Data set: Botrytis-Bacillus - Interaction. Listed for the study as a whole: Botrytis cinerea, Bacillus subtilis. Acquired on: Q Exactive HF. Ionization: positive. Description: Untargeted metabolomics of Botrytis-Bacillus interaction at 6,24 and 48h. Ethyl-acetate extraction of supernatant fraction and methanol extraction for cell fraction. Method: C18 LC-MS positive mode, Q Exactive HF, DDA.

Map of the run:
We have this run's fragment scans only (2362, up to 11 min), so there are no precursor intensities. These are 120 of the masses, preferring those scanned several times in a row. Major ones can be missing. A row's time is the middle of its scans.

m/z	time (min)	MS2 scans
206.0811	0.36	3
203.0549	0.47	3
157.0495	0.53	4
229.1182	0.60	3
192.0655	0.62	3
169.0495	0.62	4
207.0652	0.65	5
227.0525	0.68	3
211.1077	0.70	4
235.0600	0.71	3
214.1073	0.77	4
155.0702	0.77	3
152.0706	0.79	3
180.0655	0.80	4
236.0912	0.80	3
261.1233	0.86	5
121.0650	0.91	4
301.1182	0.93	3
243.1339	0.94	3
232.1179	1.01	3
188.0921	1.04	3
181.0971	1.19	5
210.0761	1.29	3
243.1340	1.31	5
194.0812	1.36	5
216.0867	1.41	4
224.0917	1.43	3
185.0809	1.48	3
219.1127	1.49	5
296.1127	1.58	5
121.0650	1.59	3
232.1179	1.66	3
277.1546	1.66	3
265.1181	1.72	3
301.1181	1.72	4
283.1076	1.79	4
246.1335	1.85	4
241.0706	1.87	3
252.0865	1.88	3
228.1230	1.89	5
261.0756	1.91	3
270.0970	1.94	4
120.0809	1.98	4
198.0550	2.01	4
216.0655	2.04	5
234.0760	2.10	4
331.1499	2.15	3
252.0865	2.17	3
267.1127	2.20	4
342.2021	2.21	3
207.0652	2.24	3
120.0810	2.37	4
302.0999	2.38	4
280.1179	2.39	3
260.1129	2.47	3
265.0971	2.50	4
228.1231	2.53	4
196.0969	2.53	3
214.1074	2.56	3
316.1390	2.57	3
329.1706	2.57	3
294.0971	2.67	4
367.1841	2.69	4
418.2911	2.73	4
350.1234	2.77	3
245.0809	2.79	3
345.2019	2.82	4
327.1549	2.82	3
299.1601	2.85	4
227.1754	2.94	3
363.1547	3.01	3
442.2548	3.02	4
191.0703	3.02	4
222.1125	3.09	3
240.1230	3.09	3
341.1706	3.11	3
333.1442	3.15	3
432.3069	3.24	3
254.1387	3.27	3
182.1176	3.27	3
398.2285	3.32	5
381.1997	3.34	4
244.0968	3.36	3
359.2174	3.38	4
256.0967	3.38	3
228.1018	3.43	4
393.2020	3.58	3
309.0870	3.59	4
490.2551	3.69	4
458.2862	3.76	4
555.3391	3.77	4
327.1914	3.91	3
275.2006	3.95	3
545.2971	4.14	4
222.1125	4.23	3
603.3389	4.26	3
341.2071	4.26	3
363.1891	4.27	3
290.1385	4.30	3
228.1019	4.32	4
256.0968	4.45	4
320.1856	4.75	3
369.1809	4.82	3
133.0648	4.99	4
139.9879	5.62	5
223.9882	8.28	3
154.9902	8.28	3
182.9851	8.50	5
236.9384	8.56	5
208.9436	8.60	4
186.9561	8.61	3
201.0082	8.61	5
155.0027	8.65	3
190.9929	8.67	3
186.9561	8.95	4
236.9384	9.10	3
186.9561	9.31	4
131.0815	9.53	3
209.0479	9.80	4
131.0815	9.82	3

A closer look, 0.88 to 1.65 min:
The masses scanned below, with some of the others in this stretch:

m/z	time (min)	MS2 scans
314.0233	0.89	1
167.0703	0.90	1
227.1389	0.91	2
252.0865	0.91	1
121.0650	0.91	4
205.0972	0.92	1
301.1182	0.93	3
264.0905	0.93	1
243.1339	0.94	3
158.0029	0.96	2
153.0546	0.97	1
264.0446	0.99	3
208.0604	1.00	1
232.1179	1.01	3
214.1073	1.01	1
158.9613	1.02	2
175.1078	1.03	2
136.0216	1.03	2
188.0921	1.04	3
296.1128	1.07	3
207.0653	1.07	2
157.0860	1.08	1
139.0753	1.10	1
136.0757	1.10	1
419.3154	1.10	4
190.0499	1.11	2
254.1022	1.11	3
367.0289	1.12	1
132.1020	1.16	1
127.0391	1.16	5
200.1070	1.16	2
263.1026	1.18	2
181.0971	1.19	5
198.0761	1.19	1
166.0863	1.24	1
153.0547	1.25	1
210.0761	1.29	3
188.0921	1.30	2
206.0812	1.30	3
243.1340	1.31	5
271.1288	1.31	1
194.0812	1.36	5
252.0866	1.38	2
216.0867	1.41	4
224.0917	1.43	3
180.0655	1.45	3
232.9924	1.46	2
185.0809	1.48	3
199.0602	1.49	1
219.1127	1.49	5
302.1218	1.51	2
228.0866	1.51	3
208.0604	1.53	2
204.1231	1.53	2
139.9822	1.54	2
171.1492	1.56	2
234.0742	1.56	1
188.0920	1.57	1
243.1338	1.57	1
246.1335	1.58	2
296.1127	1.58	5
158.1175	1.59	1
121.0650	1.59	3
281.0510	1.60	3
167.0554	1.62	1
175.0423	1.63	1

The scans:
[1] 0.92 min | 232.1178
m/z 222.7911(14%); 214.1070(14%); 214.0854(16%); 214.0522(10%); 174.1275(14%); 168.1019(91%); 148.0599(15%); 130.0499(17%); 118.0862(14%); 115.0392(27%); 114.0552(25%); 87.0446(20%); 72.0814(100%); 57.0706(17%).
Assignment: [M+H]+ of C10H17NO5; a weak lead is CC(C)C(NC(=O)CCCC(=O)O)C(=O)O or something close to it. (p = 0.52). Class: Carboxylic acids and derivatives.
Peaks: m/z 214.1070 C10H16NO4+; m/z 168.1019 C9H14NO2+; m/z 148.0599 C5H10NO4+; m/z 130.0499 C5H8NO3+; m/z 118.0862 C5H12NO2+; m/z 115.0392 C5H7O3+; m/z 114.0552 C5H8NO2+; m/z 87.0446 C4H7O2+; m/z 72.0814 C4H10N+; m/z 57.0706 C4H9+
Candidates for C10H17NO5 [M+H]+, with the chance of each: CC(C)C(NC(=O)CCCC(=O)O)C(=O)O: 0.37; none of these: 0.63

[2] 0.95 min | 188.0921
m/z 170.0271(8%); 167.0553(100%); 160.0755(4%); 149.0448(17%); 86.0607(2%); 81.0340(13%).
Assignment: Likely siloxane background ion. (p = 0.95)

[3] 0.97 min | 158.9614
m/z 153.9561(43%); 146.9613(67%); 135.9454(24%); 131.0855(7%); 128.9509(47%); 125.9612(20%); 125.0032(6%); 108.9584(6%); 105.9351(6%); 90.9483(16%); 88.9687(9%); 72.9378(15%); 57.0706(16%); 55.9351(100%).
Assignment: Likely salt cluster ion. (p = 0.80)

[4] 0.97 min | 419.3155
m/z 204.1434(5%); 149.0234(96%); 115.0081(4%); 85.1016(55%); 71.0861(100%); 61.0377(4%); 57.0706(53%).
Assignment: Ion C26H43O4+, likely [M+H]+ of C26H42O4; structure open. (p = 0.98). Class: Benzene and substituted derivatives.
Peaks: m/z 149.0234 C8H5O3+; m/z 85.1016 C6H13+; m/z 71.0861 C5H11+; m/z 57.0706 C4H9+

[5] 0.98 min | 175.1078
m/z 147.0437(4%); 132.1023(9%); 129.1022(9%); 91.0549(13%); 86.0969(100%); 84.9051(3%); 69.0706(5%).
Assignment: [M+H]+ of C7H14N2O3; a weak lead is 2-(carbamoylamino)-3-methylpentanoic acid, CCC(C)C(NC(N)=O)C(=O)O or something close to it. (p = 0.51). Class: Carboxylic acids and derivatives.
Peaks: m/z 132.1023 C6H14NO2+; m/z 129.1022 C6H13N2O+; m/z 86.0969 C5H12N+; m/z 69.0706 C5H9+
Candidates for C7H14N2O3 [M+H]+, with the chance of each: 2-(carbamoylamino)-3-methylpentanoic acid, CCC(C)C(NC(N)=O)C(=O)O: 0.40; CC(C)CC(NC(N)=O)C(=O)O: 0.04; none of these: 0.56

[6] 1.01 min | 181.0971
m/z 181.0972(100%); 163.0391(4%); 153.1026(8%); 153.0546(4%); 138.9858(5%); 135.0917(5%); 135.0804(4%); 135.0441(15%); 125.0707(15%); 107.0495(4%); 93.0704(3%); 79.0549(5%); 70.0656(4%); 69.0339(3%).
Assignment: Composition C9H13N2O2+; not identified further. (p = 0.98).
Peaks: m/z 181.0972 C9H13N2O2+ precursor; m/z 153.1026 C8H13N2O+; m/z 135.0917 C8H11N2+; m/z 135.0441 C8H7O2+; m/z 125.0707 C6H9N2O+; m/z 107.0495 C7H7O+; m/z 93.0704 C7H9+; m/z 79.0549 C6H7+; m/z 70.0656 C4H8N+; m/z 69.0339 C4H5O+

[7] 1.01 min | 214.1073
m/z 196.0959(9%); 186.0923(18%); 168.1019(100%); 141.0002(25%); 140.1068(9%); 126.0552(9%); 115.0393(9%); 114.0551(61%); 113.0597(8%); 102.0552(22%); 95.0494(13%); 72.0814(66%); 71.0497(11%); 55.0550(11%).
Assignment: Comes out with scan 1, and together they fit one molecule, C10H17NO5, as [M+H]+ there and [M+H-H2O]+ here. That would make the ion C10H16NO4+.
Peaks: m/z 168.1019 C9H14NO2+; m/z 140.1068 C8H14NO+; m/z 126.0552 C6H8NO2+; m/z 115.0393 C5H7O3+; m/z 114.0551 C5H8NO2+; m/z 113.0597 C6H9O2+; m/z 102.0552 C4H8NO2+; m/z 95.0494 C6H7O+; m/z 72.0814 C4H10N+; m/z 71.0497 C4H7O+; m/z 55.0550 C4H7+

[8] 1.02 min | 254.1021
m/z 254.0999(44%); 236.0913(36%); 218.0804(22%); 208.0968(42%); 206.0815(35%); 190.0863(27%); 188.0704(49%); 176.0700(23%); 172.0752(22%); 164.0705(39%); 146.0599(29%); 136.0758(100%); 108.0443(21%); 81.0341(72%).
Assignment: Composition C12H16NO5+; not identified further. (p = 0.99).
Peaks: m/z 208.0968 C11H14NO3+; m/z 206.0815 C11H12NO3+; m/z 190.0863 C11H12NO2+; m/z 188.0704 C11H10NO2+; m/z 172.0752 C11H10NO+; m/z 164.0705 C9H10NO2+; m/z 146.0599 C9H8NO+; m/z 136.0758 C8H10NO+; m/z 108.0443 C6H6NO+; m/z 81.0341 C5H5O+
Candidates for C12H15NO5 [M+H]+, with the chance of each: O=Cc1ccc2n1CC1(CC(O)C(CO)O1)OC2: 0.27; O=Cc1ccc2n1CC1(CC(O)C(O)CO1)OC2: 0.15; O=Cc1ccc2n1CC1(CC2)OC(O)C(CO)O1: 0.05; none of these: 0.53

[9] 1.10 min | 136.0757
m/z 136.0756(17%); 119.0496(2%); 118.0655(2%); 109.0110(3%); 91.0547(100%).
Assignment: Composition C8H10NO+; not identified further. (p = 1.00). Class: Benzene and substituted derivatives. Possibly formed in the source.
Peaks: m/z 136.0756 C8H10NO+ precursor; m/z 91.0547 C7H7+

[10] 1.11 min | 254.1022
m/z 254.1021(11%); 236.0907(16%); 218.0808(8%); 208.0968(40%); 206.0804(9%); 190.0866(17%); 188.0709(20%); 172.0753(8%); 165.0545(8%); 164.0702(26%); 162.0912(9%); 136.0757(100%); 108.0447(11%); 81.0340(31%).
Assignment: Ion C12H16NO5+, likely [M+H]+ of C12H15NO5; structure open. (p = 0.96).
Peaks: m/z 254.1021 C12H16NO5+ precursor; m/z 218.0808 C12H12NO3+; m/z 208.0968 C11H14NO3+; m/z 190.0866 C11H12NO2+; m/z 188.0709 C11H10NO2+; m/z 172.0753 C11H10NO+; m/z 165.0545 C9H9O3+; m/z 164.0702 C9H10NO2+; m/z 162.0912 C10H12NO+; m/z 136.0757 C8H10NO+; m/z 108.0447 C6H6NO+; m/z 81.0340 C5H5O+

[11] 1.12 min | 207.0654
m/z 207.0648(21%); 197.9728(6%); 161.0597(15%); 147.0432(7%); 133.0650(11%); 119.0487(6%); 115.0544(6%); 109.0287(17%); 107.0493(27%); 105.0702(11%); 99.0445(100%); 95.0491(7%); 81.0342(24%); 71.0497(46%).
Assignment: Composition C11H11O4+; not identified further. (p = 0.99).
Peaks: m/z 207.0648 C11H11O4+ precursor; m/z 161.0597 C10H9O2+; m/z 133.0650 C9H9O+; m/z 119.0487 C8H7O+; m/z 115.0544 C9H7+; m/z 109.0287 C6H5O2+; m/z 107.0493 C7H7O+; m/z 105.0702 C8H9+; m/z 99.0445 C5H7O2+; m/z 95.0491 C6H7O+; m/z 81.0342 C5H5O+; m/z 71.0497 C4H7O+

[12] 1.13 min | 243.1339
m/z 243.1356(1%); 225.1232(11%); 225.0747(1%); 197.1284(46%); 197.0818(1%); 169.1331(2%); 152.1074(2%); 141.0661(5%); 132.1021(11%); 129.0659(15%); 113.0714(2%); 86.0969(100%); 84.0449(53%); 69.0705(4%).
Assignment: Ion C11H19N2O4+, likely [M+H]+ of C11H18N2O4; structure open. (p = 0.84). Class: Carboxylic acids and derivatives.
Peaks: m/z 243.1356 C11H19N2O4+ precursor; m/z 225.1232 C11H17N2O3+; m/z 197.1284 C10H17N2O2+; m/z 141.0661 C6H9N2O2+; m/z 132.1021 C6H14NO2+; m/z 129.0659 C5H9N2O2+; m/z 86.0969 C5H12N+; m/z 84.0449 C4H6NO+; m/z 69.0705 C5H9+
Candidates for C11H18N2O4 [M+H]+, with the chance of each: 3-(5-butan-2-yl-3,6-dioxopiperazin-2-yl)propanoic acid, CCC(C)C1NC(=O)C(CCC(=O)O)NC1=O: 0.07; PyroglutamylIsoleucine, CCC(C)C(NC(=O)C1CCC(=O)N1)C(=O)O: 0.06; Pyroglutamylleucine, CC(C)CC(NC(=O)C1CCC(=O)N1)C(=O)O: 0.05; none of these: 0.82

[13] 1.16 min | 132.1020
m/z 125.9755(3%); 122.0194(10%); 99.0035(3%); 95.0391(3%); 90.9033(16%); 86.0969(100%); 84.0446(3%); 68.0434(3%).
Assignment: Ion C6H14NO2+, likely [M+H]+ of C6H13NO2; structure open. (p = 0.97). Class: Carboxylic acids and derivatives.
Peaks: m/z 86.0969 C5H12N+
Candidates for C6H13NO2 [M+H]+, with the chance of each: Leucine, CC(C)CC(N)C(=O)O: 0.29; Isoleucine, CCC(C)C(N)C(=O)O: 0.13; Norleucine, CCCCC(N)C(=O)O: 0.03; none of these: 0.55

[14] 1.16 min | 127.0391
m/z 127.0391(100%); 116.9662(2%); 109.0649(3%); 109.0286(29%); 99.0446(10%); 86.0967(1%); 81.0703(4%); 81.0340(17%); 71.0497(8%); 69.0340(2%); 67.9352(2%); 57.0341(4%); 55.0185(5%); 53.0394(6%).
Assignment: Composition C6H7O3+; not identified further. (p = 1.00).
Peaks: m/z 127.0391 C6H7O3+ precursor; m/z 109.0286 C6H5O2+; m/z 99.0446 C5H7O2+; m/z 81.0340 C5H5O+; m/z 71.0497 C4H7O+; m/z 69.0340 C4H5O+; m/z 57.0341 C3H5O+; m/z 55.0185 C3H3O+; m/z 53.0394 C4H5+

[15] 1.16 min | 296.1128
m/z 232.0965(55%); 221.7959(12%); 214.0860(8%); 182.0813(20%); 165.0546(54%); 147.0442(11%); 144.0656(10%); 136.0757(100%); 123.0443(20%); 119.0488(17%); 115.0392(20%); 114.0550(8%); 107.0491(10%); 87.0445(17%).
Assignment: Ion C14H18NO6+, likely [M+H]+ of C14H17NO6; structure open. (p = 1.00).
Peaks: m/z 232.0965 C13H14NO3+; m/z 214.0860 C13H12NO2+; m/z 182.0813 C9H12NO3+; m/z 165.0546 C9H9O3+; m/z 147.0442 C9H7O2+; m/z 144.0656 C6H10NO3+; m/z 136.0757 C8H10NO+; m/z 123.0443 C7H7O2+; m/z 119.0488 C8H7O+; m/z 115.0392 C5H7O3+; m/z 114.0550 C5H8NO2+; m/z 107.0491 C7H7O+; m/z 87.0445 C4H7O2+
Candidates for C14H17NO6 [M+H]+, with the chance of each: CC(CC(=O)O)C(=O)NC(Cc1ccc(O)cc1)C(=O)O: 0.18; O=C(O)CCCC(=O)NC(Cc1ccc(O)cc1)C(=O)O (in silico): 0.12; none of these: 0.70

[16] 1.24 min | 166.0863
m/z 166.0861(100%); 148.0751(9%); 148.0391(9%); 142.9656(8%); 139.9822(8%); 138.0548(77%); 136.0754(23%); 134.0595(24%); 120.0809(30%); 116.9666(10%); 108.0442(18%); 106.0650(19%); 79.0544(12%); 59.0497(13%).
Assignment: Ion C9H12NO2+, likely [M+H]+ of C9H11NO2; structure open. (p = 0.94).
Peaks: m/z 166.0861 C9H12NO2+ precursor; m/z 138.0548 C7H8NO2+; m/z 136.0754 C8H10NO+; m/z 134.0595 C8H8NO+; m/z 120.0809 C8H10N+; m/z 108.0442 C6H6NO+; m/z 106.0650 C7H8N+; m/z 79.0544 C6H7+; m/z 59.0497 C3H7O+
Candidates for C9H11NO2 [M+H]+, with the chance of each: Ethyl 3-aminobenzoate, CCOC(=O)c1cccc(N)c1: 0.15; 5-(3-Pyridyl)-2-hydroxytetrahydrofuran, OC1CCC(c2cccnc2)O1: 0.14; 5-methoxy-3,4-dihydro-2H-1,4-benzoxazine, COc1cccc2c1NCCO2: 0.04; none of these: 0.67

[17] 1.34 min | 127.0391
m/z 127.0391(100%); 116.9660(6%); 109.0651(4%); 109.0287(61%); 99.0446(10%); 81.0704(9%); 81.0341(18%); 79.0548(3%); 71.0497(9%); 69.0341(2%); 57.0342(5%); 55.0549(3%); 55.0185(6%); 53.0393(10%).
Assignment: Composition C6H7O3+; not identified further. Possibly formed in the source. (p = 1.00).
Peaks: m/z 127.0391 C6H7O3+ precursor; m/z 109.0287 C6H5O2+; m/z 99.0446 C5H7O2+; m/z 81.0341 C5H5O+; m/z 71.0497 C4H7O+; m/z 57.0342 C3H5O+; m/z 55.0549 C4H7+; m/z 55.0185 C3H3O+; m/z 53.0393 C4H5+

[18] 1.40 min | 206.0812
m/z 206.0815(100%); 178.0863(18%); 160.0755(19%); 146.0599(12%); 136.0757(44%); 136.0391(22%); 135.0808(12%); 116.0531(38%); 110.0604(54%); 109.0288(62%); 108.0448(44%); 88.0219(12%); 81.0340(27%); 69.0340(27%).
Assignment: Composition C11H12NO3+; not identified further. (p = 0.98).
Peaks: m/z 206.0815 C11H12NO3+ precursor; m/z 178.0863 C10H12NO2+; m/z 160.0755 C10H10NO+; m/z 146.0599 C9H8NO+; m/z 136.0757 C8H10NO+; m/z 136.0391 C7H6NO2+; m/z 135.0808 C9H11O+; m/z 110.0604 C6H8NO+; m/z 109.0288 C6H5O2+; m/z 108.0448 C6H6NO+; m/z 81.0340 C5H5O+; m/z 69.0340 C4H5O+
Candidates for C11H11NO3 [M+H]+, with the chance of each: 1-(4-hydroxyphenyl)-3-methylpyrrolidine-2,5-dione, CC1CC(=O)N(c2ccc(O)cc2)C1=O: 0.16; 1-(4-hydroxyphenyl)piperidine-2,6-dione, O=C1CCCC(=O)N1c1ccc(O)cc1: 0.03; none of these: 0.81

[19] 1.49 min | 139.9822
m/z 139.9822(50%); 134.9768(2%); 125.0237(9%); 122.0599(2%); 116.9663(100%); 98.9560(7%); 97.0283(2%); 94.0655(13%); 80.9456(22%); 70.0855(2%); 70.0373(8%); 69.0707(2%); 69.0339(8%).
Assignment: Likely inorganic or metal-containing ion. (p = 0.80)

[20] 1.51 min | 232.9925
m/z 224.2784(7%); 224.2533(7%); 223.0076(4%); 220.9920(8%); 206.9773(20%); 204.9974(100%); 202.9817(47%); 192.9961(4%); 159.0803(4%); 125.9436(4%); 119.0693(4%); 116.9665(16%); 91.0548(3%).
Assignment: Losses from the precursor: CO to 204.9974, CH2O to 202.9817. Formula: undetermined. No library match.

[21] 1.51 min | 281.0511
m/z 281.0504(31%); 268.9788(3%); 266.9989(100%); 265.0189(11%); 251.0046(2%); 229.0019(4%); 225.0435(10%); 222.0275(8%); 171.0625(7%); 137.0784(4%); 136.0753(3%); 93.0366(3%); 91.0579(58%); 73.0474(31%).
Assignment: Likely siloxane background ion. (p = 0.95)

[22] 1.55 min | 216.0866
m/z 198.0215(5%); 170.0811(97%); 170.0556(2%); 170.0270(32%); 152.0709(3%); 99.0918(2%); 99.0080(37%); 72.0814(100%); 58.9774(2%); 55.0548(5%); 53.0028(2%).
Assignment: Likely 2-[[(Z)-3-carboxyprop-2-enoyl]amino]-3-methylbutanoic acid, CC(C)C(NC(=O)C=CC(=O)O)C(=O)O (C9H13NO5, [M+H]+). (p = 0.77). Class: Carboxylic acids and derivatives.
Peaks: m/z 170.0811 C8H12NO3+; m/z 99.0080 C4H3O3+; m/z 72.0814 C4H10N+ valine immonium; m/z 55.0548 C4H7+
Candidates for C9H13NO5 [M+H]+, with the chance of each: 2-[[(Z)-3-carboxyprop-2-enoyl]amino]-3-methylbutanoic acid, CC(C)C(NC(=O)C=CC(=O)O)C(=O)O: 0.77; 2-[[[(Z)-3-carboxyprop-2-enoyl]amino]methyl]butanoic acid, CCC(CNC(=O)C=CC(=O)O)C(=O)O: 0.04; none of these: 0.19

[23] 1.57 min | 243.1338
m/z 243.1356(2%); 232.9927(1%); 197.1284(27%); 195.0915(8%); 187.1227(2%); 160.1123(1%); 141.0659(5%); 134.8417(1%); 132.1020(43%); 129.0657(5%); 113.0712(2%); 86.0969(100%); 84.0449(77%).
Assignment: Composition C11H19N2O4+; not identified further. (p = 1.00). Class: Carboxylic acids and derivatives.
Peaks: m/z 243.1356 C11H19N2O4+ precursor; m/z 197.1284 C10H17N2O2+; m/z 141.0659 C6H9N2O2+; m/z 132.1020 C6H14NO2+; m/z 129.0657 C5H9N2O2+; m/z 86.0969 C5H12N+; m/z 84.0449 C4H6NO+

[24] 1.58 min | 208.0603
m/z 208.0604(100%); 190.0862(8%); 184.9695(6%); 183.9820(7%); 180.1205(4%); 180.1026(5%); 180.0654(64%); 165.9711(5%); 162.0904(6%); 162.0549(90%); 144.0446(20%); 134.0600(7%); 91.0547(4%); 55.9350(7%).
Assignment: Ion C10H10NO4+, likely [M+H]+ of C10H9NO4; structure open. (p = 0.74).
Peaks: m/z 208.0604 C10H10NO4+ precursor; m/z 180.0654 C9H10NO3+; m/z 162.0549 C9H8NO2+; m/z 144.0446 C9H6NO+; m/z 134.0600 C8H8NO+; m/z 91.0547 C7H7+

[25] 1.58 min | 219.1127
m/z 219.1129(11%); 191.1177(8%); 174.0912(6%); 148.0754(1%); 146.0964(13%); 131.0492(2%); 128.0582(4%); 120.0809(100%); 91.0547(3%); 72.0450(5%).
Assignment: Composition C12H15N2O2+; not identified further. (p = 1.00). Class: Carboxylic acids and derivatives.
Peaks: m/z 219.1129 C12H15N2O2+ precursor; m/z 191.1177 C11H15N2O+; m/z 174.0912 C11H12NO+; m/z 146.0964 C10H12N+; m/z 120.0809 C8H10N+; m/z 72.0450 C3H6NO+

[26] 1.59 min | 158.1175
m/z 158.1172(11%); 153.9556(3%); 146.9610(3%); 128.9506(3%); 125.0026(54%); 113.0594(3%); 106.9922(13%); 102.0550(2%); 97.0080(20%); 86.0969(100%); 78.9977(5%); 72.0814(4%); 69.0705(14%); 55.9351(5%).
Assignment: Composition C8H16NO2+; not identified further. Possibly formed in the source. (p = 0.98).
Peaks: m/z 158.1172 C8H16NO2+ precursor; m/z 86.0969 C5H12N+; m/z 69.0705 C5H9+

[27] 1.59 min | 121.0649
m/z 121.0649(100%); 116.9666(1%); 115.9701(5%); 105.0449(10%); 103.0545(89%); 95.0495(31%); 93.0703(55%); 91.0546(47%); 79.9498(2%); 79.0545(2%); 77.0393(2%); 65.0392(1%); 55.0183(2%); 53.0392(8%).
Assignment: Composition C8H9O+; not identified further. (p = 1.00).
Peaks: m/z 121.0649 C8H9O+ precursor; m/z 103.0545 C8H7+; m/z 95.0495 C6H7O+; m/z 93.0703 C7H9+; m/z 91.0546 C7H7+; m/z 53.0392 C4H5+

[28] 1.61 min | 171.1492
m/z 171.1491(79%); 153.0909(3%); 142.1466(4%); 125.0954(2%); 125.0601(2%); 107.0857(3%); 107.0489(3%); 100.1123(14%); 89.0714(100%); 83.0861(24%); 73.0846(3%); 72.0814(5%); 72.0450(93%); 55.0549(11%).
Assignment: Ion C9H19N2O+, likely [M+H]+ of C9H18N2O; structure open. (p = 0.88).
Peaks: m/z 171.1491 C9H19N2O+ precursor; m/z 100.1123 C6H14N+; m/z 89.0714 C3H9N2O+; m/z 83.0861 C6H11+; m/z 72.0814 C4H10N+; m/z 72.0450 C3H6NO+; m/z 55.0549 C4H7+
Candidates for C9H18N2O [M+H]+, with the chance of each: 3-Cyclohexyl-1,1-dimethylurea, CN(C)C(=O)NC1CCCCC1: 0.27; none of these: 0.73

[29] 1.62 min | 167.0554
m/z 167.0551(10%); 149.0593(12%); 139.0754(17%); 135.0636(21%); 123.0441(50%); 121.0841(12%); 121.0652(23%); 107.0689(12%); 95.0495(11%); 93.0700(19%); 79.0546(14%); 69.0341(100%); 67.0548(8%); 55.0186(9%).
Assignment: Likely inorganic or metal-containing ion. A better scan would help confirm this. (p = 0.78)

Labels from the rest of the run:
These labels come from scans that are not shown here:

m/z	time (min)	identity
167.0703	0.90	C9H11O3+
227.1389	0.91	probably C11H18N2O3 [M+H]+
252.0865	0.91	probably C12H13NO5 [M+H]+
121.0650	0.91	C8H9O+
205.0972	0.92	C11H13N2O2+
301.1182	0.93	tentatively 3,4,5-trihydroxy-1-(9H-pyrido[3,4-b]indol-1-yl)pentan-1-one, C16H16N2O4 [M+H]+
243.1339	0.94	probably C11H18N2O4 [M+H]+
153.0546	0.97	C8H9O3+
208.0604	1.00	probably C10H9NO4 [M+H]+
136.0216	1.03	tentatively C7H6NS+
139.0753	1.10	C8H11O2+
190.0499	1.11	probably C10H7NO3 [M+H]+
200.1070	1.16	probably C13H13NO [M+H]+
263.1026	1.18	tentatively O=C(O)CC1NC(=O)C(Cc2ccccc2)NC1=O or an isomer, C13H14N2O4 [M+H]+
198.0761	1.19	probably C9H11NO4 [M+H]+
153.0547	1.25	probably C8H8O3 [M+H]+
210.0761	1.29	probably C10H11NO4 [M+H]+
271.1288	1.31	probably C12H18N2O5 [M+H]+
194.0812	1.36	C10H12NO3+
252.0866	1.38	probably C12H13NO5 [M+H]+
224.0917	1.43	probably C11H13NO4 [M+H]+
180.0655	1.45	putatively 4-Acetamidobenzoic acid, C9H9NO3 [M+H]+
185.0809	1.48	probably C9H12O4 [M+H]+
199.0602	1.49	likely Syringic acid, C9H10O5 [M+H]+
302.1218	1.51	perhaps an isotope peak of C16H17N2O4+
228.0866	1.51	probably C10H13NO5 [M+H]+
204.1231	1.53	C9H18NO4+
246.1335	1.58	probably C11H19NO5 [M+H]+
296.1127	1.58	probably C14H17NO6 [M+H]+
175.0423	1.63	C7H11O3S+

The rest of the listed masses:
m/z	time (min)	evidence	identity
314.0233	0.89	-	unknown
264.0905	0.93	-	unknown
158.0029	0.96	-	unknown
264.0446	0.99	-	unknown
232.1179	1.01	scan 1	tentatively CC(C)C(NC(=O)CCCC(=O)O)C(=O)O or an isomer, C10H17NO5 [M+H]+
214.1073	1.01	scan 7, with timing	probably [M+H-H2O]+ of the molecule that gives 232.1179 (tentatively CC(C)C(NC(=O)CCCC(=O)O)C(=O)O or an isomer)
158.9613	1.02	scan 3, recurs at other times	probably a salt cluster ion (perhaps background, or a peak's tail)
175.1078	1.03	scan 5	tentatively 2-(carbamoylamino)-3-methylpentanoic acid or an isomer, C7H14N2O3 [M+H]+
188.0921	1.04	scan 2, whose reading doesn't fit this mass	unknown
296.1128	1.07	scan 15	probably C14H17NO6 [M+H]+
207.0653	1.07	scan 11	C11H11O4+
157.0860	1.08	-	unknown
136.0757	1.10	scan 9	C8H10NO+
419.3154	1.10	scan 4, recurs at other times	probably C26H42O4 [M+H]+ (perhaps background, or a peak's tail)
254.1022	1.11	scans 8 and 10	probably C12H15NO5 [M+H]+
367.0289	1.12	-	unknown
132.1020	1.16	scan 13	probably C6H13NO2 [M+H]+
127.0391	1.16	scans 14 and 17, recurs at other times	C6H7O3+ (perhaps background, or a peak's tail)
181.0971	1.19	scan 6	C9H13N2O2+
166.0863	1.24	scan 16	probably C9H11NO2 [M+H]+
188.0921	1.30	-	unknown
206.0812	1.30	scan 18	C11H12NO3+
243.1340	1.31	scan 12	probably C11H18N2O4 [M+H]+
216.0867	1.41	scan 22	likely 2-[[(Z)-3-carboxyprop-2-enoyl]amino]-3-methylbutanoic acid, C9H13NO5 [M+H]+
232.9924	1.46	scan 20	unknown
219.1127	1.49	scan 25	C12H15N2O2+
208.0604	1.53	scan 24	probably C10H9NO4 [M+H]+
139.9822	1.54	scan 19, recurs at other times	probably an inorganic or metal-containing ion (perhaps background, or a peak's tail)
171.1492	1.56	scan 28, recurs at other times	probably C9H18N2O [M+H]+ (perhaps background, or a peak's tail)
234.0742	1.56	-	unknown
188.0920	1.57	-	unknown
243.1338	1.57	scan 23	C11H19N2O4+
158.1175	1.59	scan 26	probably C8H16NO2+
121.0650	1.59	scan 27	C8H9O+
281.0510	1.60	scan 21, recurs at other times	probably a siloxane background ion (perhaps background, or a peak's tail)
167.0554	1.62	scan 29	probably an inorganic or metal-containing ion

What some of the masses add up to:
- At 1.01 min, 2 masses probably come from one molecule, tentatively CC(C)C(NC(=O)CCCC(=O)O)C(=O)O or an isomer (C10H17NO5): 232.1179 [M+H]+ and 214.1073 [M+H-H2O]+.